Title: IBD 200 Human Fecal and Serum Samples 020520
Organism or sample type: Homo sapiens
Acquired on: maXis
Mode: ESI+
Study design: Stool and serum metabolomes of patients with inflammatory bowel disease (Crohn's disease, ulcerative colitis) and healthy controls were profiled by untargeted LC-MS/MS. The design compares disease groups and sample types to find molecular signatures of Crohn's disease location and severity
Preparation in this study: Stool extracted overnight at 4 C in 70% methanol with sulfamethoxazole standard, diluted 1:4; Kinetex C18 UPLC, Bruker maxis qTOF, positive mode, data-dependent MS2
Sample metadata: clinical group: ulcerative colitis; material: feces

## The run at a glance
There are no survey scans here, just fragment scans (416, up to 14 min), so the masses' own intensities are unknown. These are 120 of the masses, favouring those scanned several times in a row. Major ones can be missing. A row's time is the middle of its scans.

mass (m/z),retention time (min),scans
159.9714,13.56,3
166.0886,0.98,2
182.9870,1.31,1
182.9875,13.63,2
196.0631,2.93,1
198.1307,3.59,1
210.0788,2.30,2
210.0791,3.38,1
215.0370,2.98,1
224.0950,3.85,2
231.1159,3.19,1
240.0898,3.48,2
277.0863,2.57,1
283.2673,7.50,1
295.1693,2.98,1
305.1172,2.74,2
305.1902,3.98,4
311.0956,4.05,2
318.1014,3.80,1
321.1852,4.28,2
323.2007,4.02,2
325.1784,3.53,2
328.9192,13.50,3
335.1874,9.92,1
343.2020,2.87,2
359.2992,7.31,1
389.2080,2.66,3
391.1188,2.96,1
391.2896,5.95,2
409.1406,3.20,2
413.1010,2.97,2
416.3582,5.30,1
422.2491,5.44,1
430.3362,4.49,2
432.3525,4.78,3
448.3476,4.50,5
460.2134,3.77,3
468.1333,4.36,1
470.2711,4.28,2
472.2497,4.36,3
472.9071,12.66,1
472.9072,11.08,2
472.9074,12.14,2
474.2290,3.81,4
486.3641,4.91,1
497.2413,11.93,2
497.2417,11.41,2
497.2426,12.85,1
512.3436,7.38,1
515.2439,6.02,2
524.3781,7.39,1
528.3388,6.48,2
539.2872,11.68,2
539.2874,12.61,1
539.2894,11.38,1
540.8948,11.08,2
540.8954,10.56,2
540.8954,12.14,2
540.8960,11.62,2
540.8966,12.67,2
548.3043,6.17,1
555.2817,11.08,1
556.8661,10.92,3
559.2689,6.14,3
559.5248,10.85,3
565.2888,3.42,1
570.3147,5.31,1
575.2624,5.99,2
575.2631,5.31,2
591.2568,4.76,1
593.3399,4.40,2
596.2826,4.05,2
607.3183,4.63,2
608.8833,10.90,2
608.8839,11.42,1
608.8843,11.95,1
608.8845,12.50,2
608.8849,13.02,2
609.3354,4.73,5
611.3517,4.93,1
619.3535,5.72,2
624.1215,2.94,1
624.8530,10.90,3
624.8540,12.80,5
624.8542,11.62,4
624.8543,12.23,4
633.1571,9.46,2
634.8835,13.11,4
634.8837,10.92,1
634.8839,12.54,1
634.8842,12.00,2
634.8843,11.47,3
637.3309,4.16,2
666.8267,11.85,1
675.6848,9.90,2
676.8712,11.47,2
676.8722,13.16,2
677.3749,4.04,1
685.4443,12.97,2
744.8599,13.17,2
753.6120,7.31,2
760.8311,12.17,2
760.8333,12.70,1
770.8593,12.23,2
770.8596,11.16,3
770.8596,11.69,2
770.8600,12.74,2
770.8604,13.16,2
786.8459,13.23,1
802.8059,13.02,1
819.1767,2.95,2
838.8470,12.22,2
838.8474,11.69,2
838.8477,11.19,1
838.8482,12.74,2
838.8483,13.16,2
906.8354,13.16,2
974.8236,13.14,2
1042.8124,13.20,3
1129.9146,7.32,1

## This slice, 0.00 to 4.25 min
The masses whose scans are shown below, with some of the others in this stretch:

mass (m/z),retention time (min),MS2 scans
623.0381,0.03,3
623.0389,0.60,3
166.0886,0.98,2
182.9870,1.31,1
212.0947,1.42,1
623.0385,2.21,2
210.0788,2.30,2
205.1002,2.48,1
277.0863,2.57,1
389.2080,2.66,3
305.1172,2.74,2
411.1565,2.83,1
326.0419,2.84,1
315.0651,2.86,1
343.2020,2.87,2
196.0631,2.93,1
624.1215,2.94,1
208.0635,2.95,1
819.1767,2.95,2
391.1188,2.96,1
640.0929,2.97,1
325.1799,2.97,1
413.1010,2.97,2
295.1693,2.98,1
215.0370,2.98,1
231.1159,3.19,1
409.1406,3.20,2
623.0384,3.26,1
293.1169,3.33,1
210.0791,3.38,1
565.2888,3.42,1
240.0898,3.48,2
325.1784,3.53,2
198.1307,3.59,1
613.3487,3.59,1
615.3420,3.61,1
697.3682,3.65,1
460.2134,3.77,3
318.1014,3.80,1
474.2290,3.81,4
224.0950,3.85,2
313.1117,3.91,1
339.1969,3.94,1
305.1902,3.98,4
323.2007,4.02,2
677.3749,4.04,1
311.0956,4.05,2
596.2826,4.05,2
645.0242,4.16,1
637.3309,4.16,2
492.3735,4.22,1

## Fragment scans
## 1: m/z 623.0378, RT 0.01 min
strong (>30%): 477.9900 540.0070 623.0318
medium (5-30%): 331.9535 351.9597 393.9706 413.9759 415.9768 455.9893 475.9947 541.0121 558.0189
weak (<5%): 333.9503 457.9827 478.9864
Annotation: Likely inorganic or metal-containing ion. This scan alone may not settle the call.

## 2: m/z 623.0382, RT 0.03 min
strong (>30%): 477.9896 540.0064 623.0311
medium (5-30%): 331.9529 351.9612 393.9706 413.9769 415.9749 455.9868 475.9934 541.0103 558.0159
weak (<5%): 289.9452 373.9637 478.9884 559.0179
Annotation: Likely inorganic or metal-containing ion. This scan alone may not settle the call.

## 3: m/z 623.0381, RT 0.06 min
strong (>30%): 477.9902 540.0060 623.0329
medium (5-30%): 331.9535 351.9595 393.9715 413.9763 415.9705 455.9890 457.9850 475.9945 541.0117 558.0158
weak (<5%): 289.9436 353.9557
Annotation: Likely inorganic or metal-containing ion. This scan alone may not settle the call.

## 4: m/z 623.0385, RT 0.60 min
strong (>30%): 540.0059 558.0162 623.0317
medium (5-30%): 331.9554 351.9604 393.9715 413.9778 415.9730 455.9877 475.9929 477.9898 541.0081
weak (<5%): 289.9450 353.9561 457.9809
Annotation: Likely inorganic or metal-containing ion. This scan alone may not settle the call.

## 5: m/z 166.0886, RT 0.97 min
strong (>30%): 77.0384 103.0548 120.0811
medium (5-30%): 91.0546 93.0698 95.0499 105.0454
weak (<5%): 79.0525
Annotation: [M+H]+ of C9H11NO2; best candidate, uncertain: Phenylalanine, NC(Cc1ccccc1)C(=O)O.
Ranked candidates for C9H11NO2 [M+H]+:
- 0.65 Phenylalanine, NC(Cc1ccccc1)C(=O)O
- 0.35 not listed
Fragment ions:
- m/z 120.0811 C8H10N+
- m/z 103.0548 C8H7+
- m/z 95.0499 C6H7O+
- m/z 93.0698 C7H9+
- m/z 91.0546 C7H7+
- m/z 79.0525 C6H7+
- m/z 77.0384 C6H5+

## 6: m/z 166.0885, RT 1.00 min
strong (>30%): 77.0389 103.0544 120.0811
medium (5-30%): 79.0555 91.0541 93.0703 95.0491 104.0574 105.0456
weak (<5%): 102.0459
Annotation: [M+H]+ of C9H11NO2; best candidate, uncertain: Phenylalanine, NC(Cc1ccccc1)C(=O)O.
Ranked candidates for C9H11NO2 [M+H]+:
- 0.66 Phenylalanine, NC(Cc1ccccc1)C(=O)O
- 0.34 not listed
Fragment ions:
- m/z 120.0811 C8H10N+
- m/z 103.0544 C8H7+
- m/z 95.0491 C6H7O+
- m/z 93.0703 C7H9+
- m/z 91.0541 C7H7+
- m/z 79.0555 C6H7+
- m/z 77.0389 C6H5+

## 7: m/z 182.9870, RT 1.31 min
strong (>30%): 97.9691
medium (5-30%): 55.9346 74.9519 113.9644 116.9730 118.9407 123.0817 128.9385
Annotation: Likely inorganic or metal-containing ion. This scan alone may not settle the call.

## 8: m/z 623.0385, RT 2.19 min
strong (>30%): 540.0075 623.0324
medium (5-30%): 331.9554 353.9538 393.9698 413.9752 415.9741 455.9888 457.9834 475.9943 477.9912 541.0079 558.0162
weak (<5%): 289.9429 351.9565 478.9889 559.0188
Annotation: Likely inorganic or metal-containing ion. This scan alone may not settle the call.

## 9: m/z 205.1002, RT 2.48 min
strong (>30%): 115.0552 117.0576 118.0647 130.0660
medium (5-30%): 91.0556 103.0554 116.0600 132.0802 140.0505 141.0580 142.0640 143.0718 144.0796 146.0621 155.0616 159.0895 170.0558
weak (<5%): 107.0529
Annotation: Likely formula C11H12N2O2 ([M+H]+, ion C11H13N2O2+). Likely class: Indoles and derivatives.
Ranked candidates for C11H12N2O2 [M+H]+:
- 0.16 Tryptophan, NC(Cc1c[nH]c2ccccc12)C(=O)O
- 0.84 not listed
Fragment ions:
- m/z 155.0616 C10H7N2+
- m/z 144.0796 C10H10N+
- m/z 142.0640 C10H8N+
- m/z 140.0505 C10H6N+
- m/z 132.0802 C9H10N+
- m/z 130.0660 C9H8N+
- m/z 118.0647 C8H8N+
- m/z 115.0552 C9H7+
- m/z 103.0554 C8H7+
- m/z 91.0556 C7H7+

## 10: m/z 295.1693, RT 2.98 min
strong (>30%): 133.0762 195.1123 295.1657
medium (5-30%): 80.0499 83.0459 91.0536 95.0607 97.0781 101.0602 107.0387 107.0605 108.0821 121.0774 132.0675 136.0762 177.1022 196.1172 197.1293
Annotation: Tentative composition C15H23N2O4+.
Fragment ions:
- m/z 295.1657 C15H23N2O4+ (precursor)
- m/z 197.1293 C10H17N2O2+
- m/z 195.1123 C10H15N2O2+
- m/z 177.1022 C10H13N2O+
- m/z 136.0762 C8H10NO+
- m/z 133.0762 C8H9N2+
- m/z 121.0774 C7H9N2+
- m/z 108.0821 C7H10N+
- m/z 107.0605 C6H7N2+
- m/z 101.0602 C5H9O2+
- m/z 95.0607 C5H7N2+
- m/z 91.0536 C7H7+
- m/z 80.0499 C5H6N+

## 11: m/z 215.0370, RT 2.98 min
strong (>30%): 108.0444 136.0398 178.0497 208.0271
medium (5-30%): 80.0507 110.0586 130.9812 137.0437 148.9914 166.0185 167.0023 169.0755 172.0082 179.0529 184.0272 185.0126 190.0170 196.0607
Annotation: Probably not a sample metabolite as such: calcium adduct ion, CaC8H14NOCl+.

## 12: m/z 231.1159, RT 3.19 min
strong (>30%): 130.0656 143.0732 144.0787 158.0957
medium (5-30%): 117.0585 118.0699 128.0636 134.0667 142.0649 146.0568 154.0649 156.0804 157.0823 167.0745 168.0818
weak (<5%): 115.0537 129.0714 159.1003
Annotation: [M+H]+ of C13H14N2O2, probably Tetrahydroharman-3-carboxylic acid, CC1NC(C(=O)O)Cc2c1[nH]c1ccccc21.
Ranked candidates for C13H14N2O2 [M+H]+:
- 0.83 Tetrahydroharman-3-carboxylic acid, CC1NC(C(=O)O)Cc2c1[nH]c1ccccc21
- 0.17 not listed
Fragment ions:
- m/z 168.0818 C12H10N+
- m/z 158.0957 C11H12N+
- m/z 156.0804 C11H10N+
- m/z 154.0649 C11H8N+
- m/z 142.0649 C10H8N+
- m/z 130.0656 C9H8N+ indolylmethyl (quinolinium)
- m/z 129.0714 C10H9+
- m/z 115.0537 C9H7+

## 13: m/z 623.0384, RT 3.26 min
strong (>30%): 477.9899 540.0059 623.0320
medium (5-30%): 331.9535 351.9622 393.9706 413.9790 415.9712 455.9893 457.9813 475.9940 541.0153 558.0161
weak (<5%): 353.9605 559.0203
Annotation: Likely inorganic or metal-containing ion. This scan alone may not settle the call.

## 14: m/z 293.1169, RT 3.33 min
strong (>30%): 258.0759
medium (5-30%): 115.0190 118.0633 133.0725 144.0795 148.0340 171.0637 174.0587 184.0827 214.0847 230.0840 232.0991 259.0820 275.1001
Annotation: Tentative composition C14H17N2O5+. This scan alone may not settle the call.
Fragment ions:
- m/z 275.1001 C14H15N2O4+
- m/z 258.0759 C14H12NO4+
- m/z 232.0991 C13H14NO3+
- m/z 214.0847 C13H12NO2+
- m/z 171.0637 C8H11O4+
- m/z 144.0795 C10H10N+
- m/z 118.0633 C8H8N+

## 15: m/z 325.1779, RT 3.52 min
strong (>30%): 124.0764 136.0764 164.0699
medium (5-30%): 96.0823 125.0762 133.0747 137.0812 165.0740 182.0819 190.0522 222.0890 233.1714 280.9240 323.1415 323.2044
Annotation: Tentative composition C16H25N2O5+. This spectrum alone may not be enough to confirm it.
Fragment ions:
- m/z 182.0819 C9H12NO3+
- m/z 164.0699 C9H10NO2+
- m/z 136.0764 C8H10NO+
- m/z 133.0747 C8H9N2+
- m/z 124.0764 C7H10NO+
- m/z 96.0823 C6H10N+

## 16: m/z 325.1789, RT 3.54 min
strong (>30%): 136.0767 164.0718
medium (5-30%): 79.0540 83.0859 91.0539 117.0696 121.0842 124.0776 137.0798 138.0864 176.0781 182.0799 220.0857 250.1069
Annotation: Tentative composition C16H25N2O5+. This spectrum alone may not be enough to confirm it.
Fragment ions:
- m/z 250.1069 C13H16NO4+
- m/z 182.0799 C9H12NO3+
- m/z 164.0718 C9H10NO2+
- m/z 136.0767 C8H10NO+
- m/z 121.0842 C5H13O3+
- m/z 117.0696 C9H9+
- m/z 91.0539 C7H7+
- m/z 83.0859 C6H11+
- m/z 79.0540 C6H7+

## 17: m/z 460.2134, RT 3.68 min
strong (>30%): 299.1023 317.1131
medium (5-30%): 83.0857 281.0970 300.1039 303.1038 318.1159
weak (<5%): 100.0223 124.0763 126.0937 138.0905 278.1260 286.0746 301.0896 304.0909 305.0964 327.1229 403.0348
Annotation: Tentative composition C23H30N3O7+.
Fragment ions:
- m/z 327.1229 C19H19O5+
- m/z 317.1131 C16H17N2O5+
- m/z 304.0909 C14H14N3O5+
- m/z 303.1038 C20H15O3+
- m/z 299.1023 C16H15N2O4+
- m/z 281.0970 C21H13O+
- m/z 83.0857 C6H11+

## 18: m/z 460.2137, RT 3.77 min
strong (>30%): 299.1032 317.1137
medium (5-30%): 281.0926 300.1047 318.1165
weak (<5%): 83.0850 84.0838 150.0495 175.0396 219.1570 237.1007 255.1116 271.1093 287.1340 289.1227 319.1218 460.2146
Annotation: Tentative composition C23H30N3O7+.
Fragment ions:
- m/z 237.1007 C15H13N2O+
- m/z 83.0850 C6H11+

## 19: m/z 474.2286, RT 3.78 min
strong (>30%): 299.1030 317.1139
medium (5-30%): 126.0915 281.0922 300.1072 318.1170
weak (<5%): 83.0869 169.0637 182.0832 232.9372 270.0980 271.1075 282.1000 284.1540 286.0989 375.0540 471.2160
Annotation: Tentative composition C24H32N3O7+.
Fragment ions:
- m/z 281.0922 C16H13N2O3+
- m/z 271.1075 C15H15N2O3+
- m/z 126.0915 C7H12NO+
- m/z 83.0869 C6H11+

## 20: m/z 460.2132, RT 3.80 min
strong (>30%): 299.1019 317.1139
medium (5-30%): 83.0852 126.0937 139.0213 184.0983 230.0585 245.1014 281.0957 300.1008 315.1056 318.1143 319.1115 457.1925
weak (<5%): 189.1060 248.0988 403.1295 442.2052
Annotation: Tentative composition C23H30N3O7+.
Fragment ions:
- m/z 299.1019 C16H15N2O4+
- m/z 281.0957 C21H13O+
- m/z 245.1014 C11H17O6+
- m/z 184.0983 C9H14NO3+
- m/z 83.0852 C6H11+

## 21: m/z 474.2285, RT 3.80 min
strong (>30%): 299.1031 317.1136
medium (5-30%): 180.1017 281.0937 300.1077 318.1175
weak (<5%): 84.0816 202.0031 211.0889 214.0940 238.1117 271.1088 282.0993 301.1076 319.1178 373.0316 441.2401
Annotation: Tentative composition C24H32N3O7+.
Fragment ions:
- m/z 180.1017 C10H14NO2+

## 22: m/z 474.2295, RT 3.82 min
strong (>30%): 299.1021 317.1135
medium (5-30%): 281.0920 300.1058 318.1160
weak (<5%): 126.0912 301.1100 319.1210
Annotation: Tentative composition C24H32N3O7+.
Fragment ions:
- m/z 299.1021 C16H15N2O4+
- m/z 281.0920 C16H13N2O3+

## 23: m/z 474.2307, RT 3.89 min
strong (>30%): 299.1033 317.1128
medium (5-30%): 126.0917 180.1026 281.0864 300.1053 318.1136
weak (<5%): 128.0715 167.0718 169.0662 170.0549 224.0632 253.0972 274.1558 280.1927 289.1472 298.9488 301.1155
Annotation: Tentative composition C24H32N3O7+.
Fragment ions:
- m/z 317.1128 C16H17N2O5+
- m/z 280.1927 C16H26NO3+
- m/z 253.0972 C15H13N2O2+
- m/z 180.1026 C10H14NO2+
- m/z 170.0549 C6H8N3O3+
- m/z 169.0662 C12H9O+
- m/z 167.0718 C9H11O3+
- m/z 128.0715 C6H10NO2+
- m/z 126.0917 C7H12NO+

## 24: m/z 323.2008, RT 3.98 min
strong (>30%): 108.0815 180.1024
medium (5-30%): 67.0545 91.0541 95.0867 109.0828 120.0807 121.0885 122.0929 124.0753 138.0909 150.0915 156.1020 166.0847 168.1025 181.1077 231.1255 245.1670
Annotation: Tentative composition C17H27N2O4+.
Fragment ions:
- m/z 245.1670 C15H21N2O+
- m/z 180.1024 C10H14NO2+
- m/z 168.1025 C9H14NO2+
- m/z 166.0847 C9H12NO2+
- m/z 156.1020 C8H14NO2+
- m/z 150.0915 C9H12NO+
- m/z 138.0909 C8H12NO+
- m/z 124.0753 C7H10NO+
- m/z 120.0807 C8H10N+
- m/z 108.0815 C7H10N+
- m/z 95.0867 C7H11+
- m/z 91.0541 C7H7+
- m/z 67.0545 C5H7+

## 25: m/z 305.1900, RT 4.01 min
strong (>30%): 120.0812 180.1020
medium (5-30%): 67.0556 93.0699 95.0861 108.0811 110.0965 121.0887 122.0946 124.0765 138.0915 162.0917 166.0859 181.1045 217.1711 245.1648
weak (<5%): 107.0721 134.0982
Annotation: Tentative composition C17H25N2O3+.
Fragment ions:
- m/z 245.1648 C15H21N2O+
- m/z 217.1711 C14H21N2+
- m/z 180.1020 C10H14NO2+
- m/z 166.0859 C9H12NO2+
- m/z 162.0917 C10H12NO+
- m/z 138.0915 C8H12NO+
- m/z 124.0765 C7H10NO+
- m/z 120.0812 C8H10N+
- m/z 110.0965 C7H12N+
- m/z 108.0811 C7H10N+
- m/z 95.0861 C7H11+
- m/z 93.0699 C7H9+
- m/z 67.0556 C5H7+

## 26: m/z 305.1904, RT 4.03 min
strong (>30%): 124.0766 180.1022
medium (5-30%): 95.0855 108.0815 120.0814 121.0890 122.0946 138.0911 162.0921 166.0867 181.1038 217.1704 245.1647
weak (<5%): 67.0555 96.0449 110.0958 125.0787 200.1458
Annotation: Tentative composition C17H25N2O3+.
Fragment ions:
- m/z 245.1647 C15H21N2O+
- m/z 217.1704 C14H21N2+
- m/z 180.1022 C10H14NO2+
- m/z 166.0867 C9H12NO2+
- m/z 162.0921 C10H12NO+
- m/z 138.0911 C8H12NO+
- m/z 124.0766 C7H10NO+
- m/z 120.0814 C8H10N+
- m/z 110.0958 C7H12N+
- m/z 108.0815 C7H10N+
- m/z 96.0449 C5H6NO+
- m/z 95.0855 C7H11+
- m/z 67.0555 C5H7+

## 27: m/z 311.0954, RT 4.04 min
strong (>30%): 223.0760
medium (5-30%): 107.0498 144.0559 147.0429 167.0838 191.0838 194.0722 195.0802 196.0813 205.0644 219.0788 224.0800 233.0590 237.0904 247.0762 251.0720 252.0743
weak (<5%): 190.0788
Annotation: Probably not a sample metabolite as such: calcium adduct ion, CaC17H19O3+.

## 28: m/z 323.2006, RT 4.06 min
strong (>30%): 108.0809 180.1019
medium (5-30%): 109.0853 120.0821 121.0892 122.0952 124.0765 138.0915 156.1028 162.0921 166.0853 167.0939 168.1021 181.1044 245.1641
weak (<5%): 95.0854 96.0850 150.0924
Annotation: Tentative composition C17H27N2O4+.
Fragment ions:
- m/z 245.1641 C15H21N2O+
- m/z 180.1019 C10H14NO2+
- m/z 168.1021 C9H14NO2+
- m/z 166.0853 C9H12NO2+
- m/z 162.0921 C10H12NO+
- m/z 156.1028 C8H14NO2+
- m/z 150.0924 C9H12NO+
- m/z 138.0915 C8H12NO+
- m/z 124.0765 C7H10NO+
- m/z 122.0952 C8H12N+
- m/z 120.0821 C8H10N+
- m/z 108.0809 C7H10N+
- m/z 95.0854 C7H11+

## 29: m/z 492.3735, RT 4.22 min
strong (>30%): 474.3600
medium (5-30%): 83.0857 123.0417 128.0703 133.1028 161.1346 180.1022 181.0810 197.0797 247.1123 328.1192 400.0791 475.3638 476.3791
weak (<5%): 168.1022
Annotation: Tentatively CCCCCCCCC(C(O)CCCCCCCC(=O)N(CCCC)CCCC)S(=O)(=O)O or a related isomer (C26H53NO5S, [M+H]+).
Fragment ions:
- m/z 474.3600 C26H52NO4S+
- m/z 197.0797 C10H13O4+
- m/z 180.1022 C10H14NO2+
- m/z 168.1022 C9H14NO2+
- m/z 161.1346 C9H21S+
- m/z 128.0703 C6H10NO2+
- m/z 83.0857 C6H11+

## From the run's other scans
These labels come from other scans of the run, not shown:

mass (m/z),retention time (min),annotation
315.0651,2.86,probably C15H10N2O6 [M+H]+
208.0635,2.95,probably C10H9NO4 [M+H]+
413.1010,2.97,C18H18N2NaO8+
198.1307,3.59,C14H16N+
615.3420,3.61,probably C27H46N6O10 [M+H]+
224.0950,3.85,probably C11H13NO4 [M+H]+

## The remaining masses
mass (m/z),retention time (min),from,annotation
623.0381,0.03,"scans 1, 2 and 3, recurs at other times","probably an inorganic or metal-containing ion (perhaps background, or a peak's tail)"
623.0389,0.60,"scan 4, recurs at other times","probably an inorganic or metal-containing ion (perhaps background, or a peak's tail)"
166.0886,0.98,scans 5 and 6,"tentatively Phenylalanine, C9H11NO2 [M+H]+"
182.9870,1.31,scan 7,probably an inorganic or metal-containing ion
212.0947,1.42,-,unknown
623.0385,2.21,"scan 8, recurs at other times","probably an inorganic or metal-containing ion (perhaps background, or a peak's tail)"
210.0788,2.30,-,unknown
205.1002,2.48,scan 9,probably C11H12N2O2 [M+H]+
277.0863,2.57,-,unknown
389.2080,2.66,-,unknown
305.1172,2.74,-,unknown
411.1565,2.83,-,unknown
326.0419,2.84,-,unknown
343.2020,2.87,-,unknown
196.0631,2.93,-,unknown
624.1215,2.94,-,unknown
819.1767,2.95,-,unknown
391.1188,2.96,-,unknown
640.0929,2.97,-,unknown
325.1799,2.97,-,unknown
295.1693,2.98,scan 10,tentatively C15H23N2O4+
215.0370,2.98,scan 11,probably a calcium adduct ion
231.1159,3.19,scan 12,"likely Tetrahydroharman-3-carboxylic acid, C13H14N2O2 [M+H]+"
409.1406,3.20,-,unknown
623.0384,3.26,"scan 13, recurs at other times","probably an inorganic or metal-containing ion (perhaps background, or a peak's tail)"
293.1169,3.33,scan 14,tentatively C14H17N2O5+
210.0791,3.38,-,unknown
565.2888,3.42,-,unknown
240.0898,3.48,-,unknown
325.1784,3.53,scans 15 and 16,tentatively C16H25N2O5+
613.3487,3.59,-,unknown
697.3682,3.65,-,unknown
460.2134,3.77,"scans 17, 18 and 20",tentatively C23H30N3O7+
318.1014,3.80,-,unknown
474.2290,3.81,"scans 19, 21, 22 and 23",tentatively C24H32N3O7+
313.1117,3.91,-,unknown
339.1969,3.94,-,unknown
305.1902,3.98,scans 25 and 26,tentatively C17H25N2O3+
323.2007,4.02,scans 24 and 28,tentatively C17H27N2O4+
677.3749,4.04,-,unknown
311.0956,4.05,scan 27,probably a calcium adduct ion
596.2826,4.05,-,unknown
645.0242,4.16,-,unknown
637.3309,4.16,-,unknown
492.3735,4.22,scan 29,"tentatively CCCCCCCCC(C(O)CCCCCCCC(=O)N(CCCC)CCCC)S(=O)(=O)O or an isomer, C26H53NO5S [M+H]+, usually a lab contaminant"